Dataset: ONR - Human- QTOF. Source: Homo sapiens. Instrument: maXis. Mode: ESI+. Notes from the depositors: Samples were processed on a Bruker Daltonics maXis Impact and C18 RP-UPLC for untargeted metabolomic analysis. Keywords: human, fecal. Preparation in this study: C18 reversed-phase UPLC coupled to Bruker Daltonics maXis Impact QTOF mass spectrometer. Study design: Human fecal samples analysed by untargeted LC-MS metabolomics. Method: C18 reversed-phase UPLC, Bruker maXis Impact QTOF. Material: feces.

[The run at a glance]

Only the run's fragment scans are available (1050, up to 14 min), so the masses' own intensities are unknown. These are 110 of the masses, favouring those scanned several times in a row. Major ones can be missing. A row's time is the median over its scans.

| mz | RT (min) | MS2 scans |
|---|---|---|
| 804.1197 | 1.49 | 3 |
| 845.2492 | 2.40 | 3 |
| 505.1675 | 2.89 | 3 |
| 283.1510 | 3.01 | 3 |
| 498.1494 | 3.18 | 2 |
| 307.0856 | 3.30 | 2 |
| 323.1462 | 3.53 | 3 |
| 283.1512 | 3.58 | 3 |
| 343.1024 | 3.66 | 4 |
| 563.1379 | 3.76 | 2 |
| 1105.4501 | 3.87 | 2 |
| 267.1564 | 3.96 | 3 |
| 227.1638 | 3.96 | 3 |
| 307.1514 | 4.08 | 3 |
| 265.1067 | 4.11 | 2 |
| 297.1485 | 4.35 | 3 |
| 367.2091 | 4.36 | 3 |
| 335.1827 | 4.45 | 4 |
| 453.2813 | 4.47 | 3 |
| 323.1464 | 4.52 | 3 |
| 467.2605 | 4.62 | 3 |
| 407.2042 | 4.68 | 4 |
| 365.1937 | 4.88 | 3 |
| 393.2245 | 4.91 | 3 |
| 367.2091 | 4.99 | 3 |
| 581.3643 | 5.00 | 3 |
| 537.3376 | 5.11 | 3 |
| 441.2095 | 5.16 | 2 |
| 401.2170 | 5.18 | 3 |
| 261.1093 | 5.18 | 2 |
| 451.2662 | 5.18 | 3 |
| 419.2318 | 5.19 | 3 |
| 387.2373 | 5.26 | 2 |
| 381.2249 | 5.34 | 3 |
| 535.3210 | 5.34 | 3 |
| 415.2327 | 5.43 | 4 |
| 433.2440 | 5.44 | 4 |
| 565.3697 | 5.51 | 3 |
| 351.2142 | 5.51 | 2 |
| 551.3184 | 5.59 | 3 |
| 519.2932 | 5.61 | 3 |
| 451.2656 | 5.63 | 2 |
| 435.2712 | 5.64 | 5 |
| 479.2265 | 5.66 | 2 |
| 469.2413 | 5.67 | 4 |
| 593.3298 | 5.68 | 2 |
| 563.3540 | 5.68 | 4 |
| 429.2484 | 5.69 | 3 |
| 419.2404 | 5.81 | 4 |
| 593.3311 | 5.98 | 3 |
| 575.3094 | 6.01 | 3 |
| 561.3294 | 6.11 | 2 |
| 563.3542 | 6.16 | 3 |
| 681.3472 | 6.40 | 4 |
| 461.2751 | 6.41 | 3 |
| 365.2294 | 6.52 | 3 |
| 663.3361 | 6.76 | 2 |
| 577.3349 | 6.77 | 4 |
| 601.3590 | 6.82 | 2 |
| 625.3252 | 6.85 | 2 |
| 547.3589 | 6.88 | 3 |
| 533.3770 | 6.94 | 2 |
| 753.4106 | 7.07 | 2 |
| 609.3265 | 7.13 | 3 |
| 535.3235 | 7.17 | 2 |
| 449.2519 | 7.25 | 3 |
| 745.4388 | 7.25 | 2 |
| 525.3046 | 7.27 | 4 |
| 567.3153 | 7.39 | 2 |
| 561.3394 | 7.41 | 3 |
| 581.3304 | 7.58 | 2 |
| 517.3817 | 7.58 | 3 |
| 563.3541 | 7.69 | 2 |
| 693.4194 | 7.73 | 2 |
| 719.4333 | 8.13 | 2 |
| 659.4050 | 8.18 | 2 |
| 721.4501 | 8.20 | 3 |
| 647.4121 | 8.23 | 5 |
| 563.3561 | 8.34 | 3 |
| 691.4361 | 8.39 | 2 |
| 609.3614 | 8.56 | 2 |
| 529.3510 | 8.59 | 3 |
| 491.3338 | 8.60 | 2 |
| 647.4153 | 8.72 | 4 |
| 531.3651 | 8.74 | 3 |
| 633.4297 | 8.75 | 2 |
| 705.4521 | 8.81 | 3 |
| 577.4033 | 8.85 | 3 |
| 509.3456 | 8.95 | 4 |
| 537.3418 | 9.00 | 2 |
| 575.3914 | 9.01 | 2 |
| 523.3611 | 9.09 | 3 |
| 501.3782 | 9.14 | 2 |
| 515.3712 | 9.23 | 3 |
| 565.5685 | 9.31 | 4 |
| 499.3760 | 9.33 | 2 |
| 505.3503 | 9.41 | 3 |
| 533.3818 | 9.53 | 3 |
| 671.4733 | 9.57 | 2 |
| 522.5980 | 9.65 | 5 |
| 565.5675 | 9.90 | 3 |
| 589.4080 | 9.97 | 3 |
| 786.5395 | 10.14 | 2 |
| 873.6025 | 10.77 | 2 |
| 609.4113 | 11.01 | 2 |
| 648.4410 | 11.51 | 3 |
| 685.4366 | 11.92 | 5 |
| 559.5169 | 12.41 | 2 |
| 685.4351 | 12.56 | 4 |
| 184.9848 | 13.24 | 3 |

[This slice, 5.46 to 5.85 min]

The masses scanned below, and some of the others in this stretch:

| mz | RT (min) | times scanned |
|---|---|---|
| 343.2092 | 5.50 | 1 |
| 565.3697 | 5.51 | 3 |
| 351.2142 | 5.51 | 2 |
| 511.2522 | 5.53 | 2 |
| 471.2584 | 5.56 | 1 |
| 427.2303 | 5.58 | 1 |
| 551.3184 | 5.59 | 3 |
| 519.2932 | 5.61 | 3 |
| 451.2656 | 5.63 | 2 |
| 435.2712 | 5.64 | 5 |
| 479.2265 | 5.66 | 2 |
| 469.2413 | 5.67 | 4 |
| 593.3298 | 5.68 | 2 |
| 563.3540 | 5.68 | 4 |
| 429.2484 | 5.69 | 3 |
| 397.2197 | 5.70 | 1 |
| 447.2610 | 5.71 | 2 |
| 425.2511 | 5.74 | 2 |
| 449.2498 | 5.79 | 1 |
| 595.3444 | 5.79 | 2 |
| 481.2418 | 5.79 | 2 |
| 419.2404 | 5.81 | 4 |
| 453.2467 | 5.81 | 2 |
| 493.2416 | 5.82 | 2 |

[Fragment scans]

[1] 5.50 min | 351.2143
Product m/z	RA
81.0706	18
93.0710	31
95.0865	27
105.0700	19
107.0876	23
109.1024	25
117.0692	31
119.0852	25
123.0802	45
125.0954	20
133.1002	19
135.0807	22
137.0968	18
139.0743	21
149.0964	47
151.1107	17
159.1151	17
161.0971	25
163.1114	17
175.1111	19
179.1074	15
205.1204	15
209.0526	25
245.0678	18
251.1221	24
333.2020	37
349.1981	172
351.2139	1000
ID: Best ion formula, uncertain: C20H31O5+. A better scan would help confirm this.
Peak formulas, by exact mass:
- m/z 81.0706 C6H9+
- m/z 93.0710 C7H9+
- m/z 95.0865 C7H11+
- m/z 105.0700 C8H9+
- m/z 117.0692 C9H9+
- m/z 119.0852 C9H11+
- m/z 123.0802 C8H11O+
- m/z 133.1002 C10H13+
- m/z 135.0807 C9H11O+
- m/z 137.0968 C9H13O+
- m/z 139.0743 C8H11O2+
- m/z 149.0964 C10H13O+
- m/z 151.1107 C10H15O+
- m/z 161.0971 C11H13O+
- m/z 163.1114 C11H15O+
- m/z 175.1111 C12H15O+
- m/z 179.1074 C11H15O2+
- m/z 351.2139 C20H31O5+ precursor

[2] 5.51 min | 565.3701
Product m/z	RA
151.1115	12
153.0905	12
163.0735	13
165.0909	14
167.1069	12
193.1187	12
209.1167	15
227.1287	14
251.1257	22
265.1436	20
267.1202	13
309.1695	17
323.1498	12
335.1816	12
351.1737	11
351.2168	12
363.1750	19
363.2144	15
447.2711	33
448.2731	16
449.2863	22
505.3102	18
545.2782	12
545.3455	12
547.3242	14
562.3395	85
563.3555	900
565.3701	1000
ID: Ranked ion formulas (unconfirmed): C27H53N2O10+, score 0.23; C30H54NaO8+, score 0.09.

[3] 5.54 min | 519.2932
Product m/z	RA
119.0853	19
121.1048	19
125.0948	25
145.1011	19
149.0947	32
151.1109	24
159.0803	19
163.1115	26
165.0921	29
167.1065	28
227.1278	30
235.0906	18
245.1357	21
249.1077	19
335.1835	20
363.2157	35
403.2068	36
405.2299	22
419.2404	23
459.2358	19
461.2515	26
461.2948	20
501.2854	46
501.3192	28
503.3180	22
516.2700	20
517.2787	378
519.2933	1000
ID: By mass alone: 165.0921 C10H13O2+, 119.0853 C9H11+. Ranked ion formulas (unconfirmed): C24H43N2O10+, score 0.24; C27H44NaO8+, score 0.22.

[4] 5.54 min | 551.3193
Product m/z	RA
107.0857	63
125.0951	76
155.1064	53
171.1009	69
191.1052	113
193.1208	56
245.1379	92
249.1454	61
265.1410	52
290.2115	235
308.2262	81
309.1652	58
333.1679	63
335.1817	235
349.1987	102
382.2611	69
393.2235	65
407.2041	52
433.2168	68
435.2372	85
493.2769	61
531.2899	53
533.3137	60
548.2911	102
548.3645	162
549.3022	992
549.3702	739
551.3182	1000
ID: Best ion formula, uncertain: C28H48NaO9+.

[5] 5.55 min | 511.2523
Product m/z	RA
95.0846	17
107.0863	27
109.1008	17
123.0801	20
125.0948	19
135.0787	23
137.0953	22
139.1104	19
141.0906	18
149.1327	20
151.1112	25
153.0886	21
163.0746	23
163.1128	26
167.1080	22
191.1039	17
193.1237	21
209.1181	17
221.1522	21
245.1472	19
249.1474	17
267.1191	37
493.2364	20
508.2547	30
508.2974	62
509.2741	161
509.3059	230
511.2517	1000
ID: Best ion formula, uncertain: C24H40NaO10+. A better scan would help confirm this.

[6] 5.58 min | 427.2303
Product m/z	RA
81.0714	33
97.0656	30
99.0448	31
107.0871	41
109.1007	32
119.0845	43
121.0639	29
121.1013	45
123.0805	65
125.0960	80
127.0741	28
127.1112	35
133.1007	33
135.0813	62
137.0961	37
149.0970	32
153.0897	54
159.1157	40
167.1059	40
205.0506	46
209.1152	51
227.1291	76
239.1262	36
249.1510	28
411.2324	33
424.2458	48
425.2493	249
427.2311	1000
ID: By mass alone: 149.0970 C10H13O+, 135.0813 C9H11O+, 133.1007 C10H13+, 121.1013 C9H13+, 109.1007 C8H13+, 99.0448 C5H7O2+, 97.0656 C6H9O+.

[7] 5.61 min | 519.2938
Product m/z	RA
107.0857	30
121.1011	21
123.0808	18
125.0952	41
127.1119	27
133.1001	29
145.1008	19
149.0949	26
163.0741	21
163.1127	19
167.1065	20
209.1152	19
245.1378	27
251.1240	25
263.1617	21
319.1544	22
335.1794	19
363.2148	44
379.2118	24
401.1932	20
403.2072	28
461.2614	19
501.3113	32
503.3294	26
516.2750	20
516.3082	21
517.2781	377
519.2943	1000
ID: By mass alone: 121.1011 C9H13+, 107.0857 C8H11+. Ranked ion formulas (unconfirmed): C27H44NaO8+, score 0.14.

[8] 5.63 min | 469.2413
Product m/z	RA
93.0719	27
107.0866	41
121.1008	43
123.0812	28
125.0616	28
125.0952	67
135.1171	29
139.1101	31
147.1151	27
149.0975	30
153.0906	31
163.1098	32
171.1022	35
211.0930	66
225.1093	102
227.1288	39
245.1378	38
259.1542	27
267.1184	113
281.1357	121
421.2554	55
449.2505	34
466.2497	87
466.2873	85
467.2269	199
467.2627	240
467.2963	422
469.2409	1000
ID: Composition C22H38NaO9+; not identified further.

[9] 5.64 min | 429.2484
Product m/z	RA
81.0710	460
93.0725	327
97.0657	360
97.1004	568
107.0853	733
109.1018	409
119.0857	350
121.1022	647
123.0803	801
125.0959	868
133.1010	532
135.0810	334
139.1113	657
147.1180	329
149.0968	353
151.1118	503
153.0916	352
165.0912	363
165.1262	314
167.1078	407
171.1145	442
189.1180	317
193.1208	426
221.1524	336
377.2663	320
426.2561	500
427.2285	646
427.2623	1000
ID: Best ion formula, uncertain: C22H37O8+. A better scan would help confirm this.
Peak formulas, by exact mass:
- m/z 81.0710 C6H9+
- m/z 97.0657 C6H9O+
- m/z 97.1004 C7H13+
- m/z 107.0853 C8H11+
- m/z 109.1018 C8H13+
- m/z 119.0857 C9H11+
- m/z 121.1022 C9H13+
- m/z 123.0803 C8H11O+
- m/z 133.1010 C10H13+
- m/z 135.0810 C9H11O+
- m/z 139.1113 C9H15O+
- m/z 149.0968 C10H13O+
- m/z 151.1118 C10H15O+
- m/z 153.0916 C9H13O2+
- m/z 165.0912 C10H13O2+
- m/z 165.1262 C11H17O+
- m/z 167.1078 C10H15O2+
- m/z 193.1208 C12H17O2+
- m/z 221.1524 C14H21O2+

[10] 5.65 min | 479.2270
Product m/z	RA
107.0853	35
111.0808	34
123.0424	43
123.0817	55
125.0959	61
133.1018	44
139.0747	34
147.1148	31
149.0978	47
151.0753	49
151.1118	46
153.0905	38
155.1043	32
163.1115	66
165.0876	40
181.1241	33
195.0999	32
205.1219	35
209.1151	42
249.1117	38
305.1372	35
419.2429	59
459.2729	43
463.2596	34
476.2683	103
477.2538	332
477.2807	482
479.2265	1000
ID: By mass alone: 133.1018 C10H13+, 107.0853 C8H11+.

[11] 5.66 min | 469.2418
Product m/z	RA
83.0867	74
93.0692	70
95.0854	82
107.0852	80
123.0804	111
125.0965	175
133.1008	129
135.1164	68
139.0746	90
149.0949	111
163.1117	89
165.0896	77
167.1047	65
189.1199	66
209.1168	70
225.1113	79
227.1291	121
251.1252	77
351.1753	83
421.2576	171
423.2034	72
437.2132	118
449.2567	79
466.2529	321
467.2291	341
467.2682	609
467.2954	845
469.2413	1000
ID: Composition C22H38NaO9+; not identified further. A better scan would help confirm this.

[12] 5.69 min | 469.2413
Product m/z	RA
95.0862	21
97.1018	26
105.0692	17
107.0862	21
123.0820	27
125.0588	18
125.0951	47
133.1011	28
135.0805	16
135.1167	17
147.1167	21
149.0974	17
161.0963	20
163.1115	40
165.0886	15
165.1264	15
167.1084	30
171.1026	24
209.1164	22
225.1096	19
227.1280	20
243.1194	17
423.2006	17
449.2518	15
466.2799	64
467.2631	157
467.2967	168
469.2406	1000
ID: Best ion formula, uncertain: C22H38NaO9+.

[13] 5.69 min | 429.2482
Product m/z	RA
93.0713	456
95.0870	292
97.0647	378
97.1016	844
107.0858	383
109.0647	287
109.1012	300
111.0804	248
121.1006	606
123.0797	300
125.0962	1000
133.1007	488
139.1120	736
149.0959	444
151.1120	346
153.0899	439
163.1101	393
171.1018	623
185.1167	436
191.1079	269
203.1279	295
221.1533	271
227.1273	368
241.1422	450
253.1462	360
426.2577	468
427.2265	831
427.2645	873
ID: Best ion formula, uncertain: C22H37O8+. A better scan would help confirm this.
Peak formulas, by exact mass:
- m/z 97.0647 C6H9O+
- m/z 97.1016 C7H13+
- m/z 107.0858 C8H11+
- m/z 109.0647 C7H9O+
- m/z 109.1012 C8H13+
- m/z 111.0804 C7H11O+
- m/z 121.1006 C9H13+
- m/z 123.0797 C8H11O+
- m/z 133.1007 C10H13+
- m/z 139.1120 C9H15O+
- m/z 149.0959 C10H13O+
- m/z 151.1120 C10H15O+
- m/z 153.0899 C9H13O2+
- m/z 171.1018 C9H15O3+
- m/z 185.1167 C10H17O3+
- m/z 191.1079 C12H15O2+
- m/z 203.1279 C10H19O4+
- m/z 221.1533 C14H21O2+
- m/z 227.1273 C12H19O4+
- m/z 241.1422 C13H21O4+

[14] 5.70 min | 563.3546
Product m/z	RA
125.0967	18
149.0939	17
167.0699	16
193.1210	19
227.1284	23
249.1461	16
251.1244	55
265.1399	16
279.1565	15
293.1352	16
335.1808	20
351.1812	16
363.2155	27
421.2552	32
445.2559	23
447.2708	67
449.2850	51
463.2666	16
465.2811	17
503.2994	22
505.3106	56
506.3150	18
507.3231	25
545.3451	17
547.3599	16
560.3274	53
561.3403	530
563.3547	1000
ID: Ranked ion formulas (unconfirmed): C30H52NaO8+, score 0.23.

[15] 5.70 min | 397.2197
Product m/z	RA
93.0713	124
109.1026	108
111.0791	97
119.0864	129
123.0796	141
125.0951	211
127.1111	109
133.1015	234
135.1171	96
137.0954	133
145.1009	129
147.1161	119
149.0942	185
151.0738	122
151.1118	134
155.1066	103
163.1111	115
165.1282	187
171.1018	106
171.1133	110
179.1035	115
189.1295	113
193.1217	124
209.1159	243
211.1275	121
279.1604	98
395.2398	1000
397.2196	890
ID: Best ion formula, uncertain: C19H34NaO7+. The call may need more than this one scan.
Peak formulas, by exact mass:
- m/z 119.0864 C9H11+
- m/z 123.0796 C8H11O+
- m/z 127.1111 C8H15O+
- m/z 133.1015 C10H13+
- m/z 135.1171 C10H15+
- m/z 137.0954 C9H13O+
- m/z 145.1009 C11H13+
- m/z 147.1161 C11H15+
- m/z 149.0942 C8H14NaO+
- m/z 151.0738 C7H12NaO2+
- m/z 151.1118 C10H15O+
- m/z 155.1066 C9H15O2+
- m/z 163.1111 C11H15O+
- m/z 165.1282 C11H17O+
- m/z 171.1018 C9H15O3+
- m/z 179.1035 C9H16NaO2+
- m/z 193.1217 C12H17O2+
- m/z 279.1604 C16H23O4+
- m/z 397.2196 C19H34NaO7+ precursor

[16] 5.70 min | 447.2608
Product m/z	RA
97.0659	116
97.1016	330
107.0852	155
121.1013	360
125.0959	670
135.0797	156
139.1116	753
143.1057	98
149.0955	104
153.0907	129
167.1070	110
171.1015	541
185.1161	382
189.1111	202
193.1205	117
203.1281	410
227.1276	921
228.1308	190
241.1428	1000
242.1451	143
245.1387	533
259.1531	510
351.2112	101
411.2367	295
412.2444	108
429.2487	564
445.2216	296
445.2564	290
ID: Best ion formula, uncertain: C22H39O9+.
Peak formulas, by exact mass:
- m/z 97.0659 C6H9O+
- m/z 97.1016 C7H13+
- m/z 107.0852 C8H11+
- m/z 121.1013 C9H13+
- m/z 135.0797 C9H11O+
- m/z 139.1116 C9H15O+
- m/z 143.1057 C8H15O2+
- m/z 149.0955 C10H13O+
- m/z 153.0907 C9H13O2+
- m/z 167.1070 C10H15O2+
- m/z 171.1015 C9H15O3+
- m/z 185.1161 C10H17O3+
- m/z 189.1111 C9H17O4+
- m/z 203.1281 C10H19O4+
- m/z 227.1276 C12H19O4+
- m/z 241.1428 C13H21O4+
- m/z 245.1387 C12H21O5+
- m/z 259.1531 C13H23O5+
- m/z 411.2367 C22H35O7+ (2 H2O lost)
- m/z 412.2444 C22H36O7+•
- m/z 429.2487 C22H37O8+ (H2O lost)

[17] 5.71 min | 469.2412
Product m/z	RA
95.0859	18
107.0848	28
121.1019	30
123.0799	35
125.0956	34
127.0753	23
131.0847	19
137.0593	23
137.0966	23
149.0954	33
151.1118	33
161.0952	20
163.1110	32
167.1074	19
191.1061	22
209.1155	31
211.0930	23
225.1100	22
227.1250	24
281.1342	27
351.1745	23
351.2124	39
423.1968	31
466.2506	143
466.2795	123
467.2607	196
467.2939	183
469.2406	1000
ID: Composition C22H38NaO9+; not identified further. A better scan would help confirm this.

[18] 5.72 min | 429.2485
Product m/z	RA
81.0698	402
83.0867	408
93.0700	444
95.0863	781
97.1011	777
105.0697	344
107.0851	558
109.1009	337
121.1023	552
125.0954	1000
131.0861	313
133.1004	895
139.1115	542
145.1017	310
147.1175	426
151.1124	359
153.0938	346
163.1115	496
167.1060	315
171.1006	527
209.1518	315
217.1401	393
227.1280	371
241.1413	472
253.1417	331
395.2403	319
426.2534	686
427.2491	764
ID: Best ion formula, uncertain: C22H37O8+.
Peak formulas, by exact mass:
- m/z 81.0698 C6H9+
- m/z 83.0867 C6H11+
- m/z 93.0700 C7H9+
- m/z 95.0863 C7H11+
- m/z 97.1011 C7H13+
- m/z 105.0697 C8H9+
- m/z 107.0851 C8H11+
- m/z 109.1009 C8H13+
- m/z 121.1023 C9H13+
- m/z 131.0861 C10H11+
- m/z 133.1004 C10H13+
- m/z 139.1115 C9H15O+
- m/z 145.1017 C11H13+
- m/z 147.1175 C11H15+
- m/z 151.1124 C10H15O+
- m/z 163.1115 C11H15O+
- m/z 167.1060 C10H15O2+
- m/z 171.1006 C9H15O3+
- m/z 209.1518 C13H21O2+
- m/z 227.1280 C12H19O4+
- m/z 253.1417 C14H21O4+

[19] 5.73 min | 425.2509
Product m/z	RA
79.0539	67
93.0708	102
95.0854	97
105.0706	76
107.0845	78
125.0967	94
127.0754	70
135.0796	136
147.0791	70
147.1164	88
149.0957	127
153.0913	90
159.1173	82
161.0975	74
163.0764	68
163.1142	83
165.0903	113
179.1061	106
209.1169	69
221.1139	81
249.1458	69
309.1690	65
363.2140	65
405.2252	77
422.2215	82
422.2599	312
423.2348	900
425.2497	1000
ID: Best ion formula, uncertain: C21H38NaO7+. This ion alone may not settle the call.

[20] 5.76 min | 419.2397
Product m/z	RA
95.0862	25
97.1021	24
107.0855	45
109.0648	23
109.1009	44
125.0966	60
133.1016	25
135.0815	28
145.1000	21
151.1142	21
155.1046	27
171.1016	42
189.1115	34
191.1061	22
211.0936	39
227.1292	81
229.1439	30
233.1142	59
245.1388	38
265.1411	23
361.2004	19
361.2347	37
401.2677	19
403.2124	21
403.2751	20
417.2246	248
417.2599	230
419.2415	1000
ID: Best ion formula, uncertain: C22H36NaO6+. A better scan would help confirm this.
Peak formulas, by exact mass:
- m/z 95.0862 C7H11+
- m/z 97.1021 C7H13+
- m/z 107.0855 C8H11+
- m/z 109.0648 C7H9O+
- m/z 109.1009 C8H13+
- m/z 133.1016 C10H13+
- m/z 135.0815 C9H11O+
- m/z 145.1000 C11H13+
- m/z 155.1046 C7H16NaO2+
- m/z 171.1016 C9H15O3+
- m/z 189.1115 C9H17O4+
- m/z 191.1061 C12H15O2+
- m/z 211.0936 C9H16NaO4+
- m/z 227.1292 C12H19O4+
- m/z 229.1439 C12H21O4+
- m/z 233.1142 C12H18NaO3+
- m/z 245.1388 C12H21O5+
- m/z 419.2415 C22H36NaO6+ precursor

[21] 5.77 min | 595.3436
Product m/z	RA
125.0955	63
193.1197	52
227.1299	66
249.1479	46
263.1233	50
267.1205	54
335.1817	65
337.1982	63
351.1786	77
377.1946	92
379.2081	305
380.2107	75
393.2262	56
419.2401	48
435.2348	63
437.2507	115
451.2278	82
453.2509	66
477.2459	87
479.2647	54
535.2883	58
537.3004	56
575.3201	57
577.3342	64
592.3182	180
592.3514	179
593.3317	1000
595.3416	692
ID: Best ion formula, uncertain: C30H52NaO10+.

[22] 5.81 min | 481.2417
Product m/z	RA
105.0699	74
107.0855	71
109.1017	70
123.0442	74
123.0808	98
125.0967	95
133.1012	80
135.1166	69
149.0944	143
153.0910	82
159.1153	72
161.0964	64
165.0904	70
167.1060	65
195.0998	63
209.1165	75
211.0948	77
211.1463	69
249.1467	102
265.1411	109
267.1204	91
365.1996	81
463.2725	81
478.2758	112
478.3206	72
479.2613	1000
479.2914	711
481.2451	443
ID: By mass alone: 135.1166 C10H15+, 133.1012 C10H13+, 109.1017 C8H13+, 107.0855 C8H11+, 105.0699 C8H9+.

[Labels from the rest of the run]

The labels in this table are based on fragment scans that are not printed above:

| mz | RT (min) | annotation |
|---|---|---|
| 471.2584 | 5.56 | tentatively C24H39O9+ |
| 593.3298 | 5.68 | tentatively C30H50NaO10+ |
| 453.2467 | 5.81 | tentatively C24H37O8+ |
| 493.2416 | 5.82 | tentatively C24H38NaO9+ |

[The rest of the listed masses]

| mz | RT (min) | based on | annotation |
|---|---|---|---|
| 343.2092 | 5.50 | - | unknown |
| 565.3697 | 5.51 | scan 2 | unknown |
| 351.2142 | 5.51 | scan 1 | tentatively C20H31O5+ |
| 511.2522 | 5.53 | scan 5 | tentatively C24H40NaO10+ |
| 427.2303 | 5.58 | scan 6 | unknown |
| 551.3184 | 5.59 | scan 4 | tentatively C28H48NaO9+ |
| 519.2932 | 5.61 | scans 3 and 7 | unknown |
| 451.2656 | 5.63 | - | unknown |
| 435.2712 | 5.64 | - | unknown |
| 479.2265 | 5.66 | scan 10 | unknown |
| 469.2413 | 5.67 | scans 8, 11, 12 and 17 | probably C22H38NaO9+ |
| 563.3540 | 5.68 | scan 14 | unknown |
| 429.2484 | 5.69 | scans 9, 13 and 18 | tentatively C22H37O8+ |
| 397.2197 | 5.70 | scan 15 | tentatively C19H34NaO7+ |
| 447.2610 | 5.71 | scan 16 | tentatively C22H39O9+ |
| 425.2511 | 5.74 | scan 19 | tentatively C21H38NaO7+ |
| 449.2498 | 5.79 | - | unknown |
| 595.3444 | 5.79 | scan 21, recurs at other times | tentatively C30H52NaO10+ (perhaps background, or a peak's tail) |
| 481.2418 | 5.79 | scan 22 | unknown |
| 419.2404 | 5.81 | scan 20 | tentatively C22H36NaO6+ |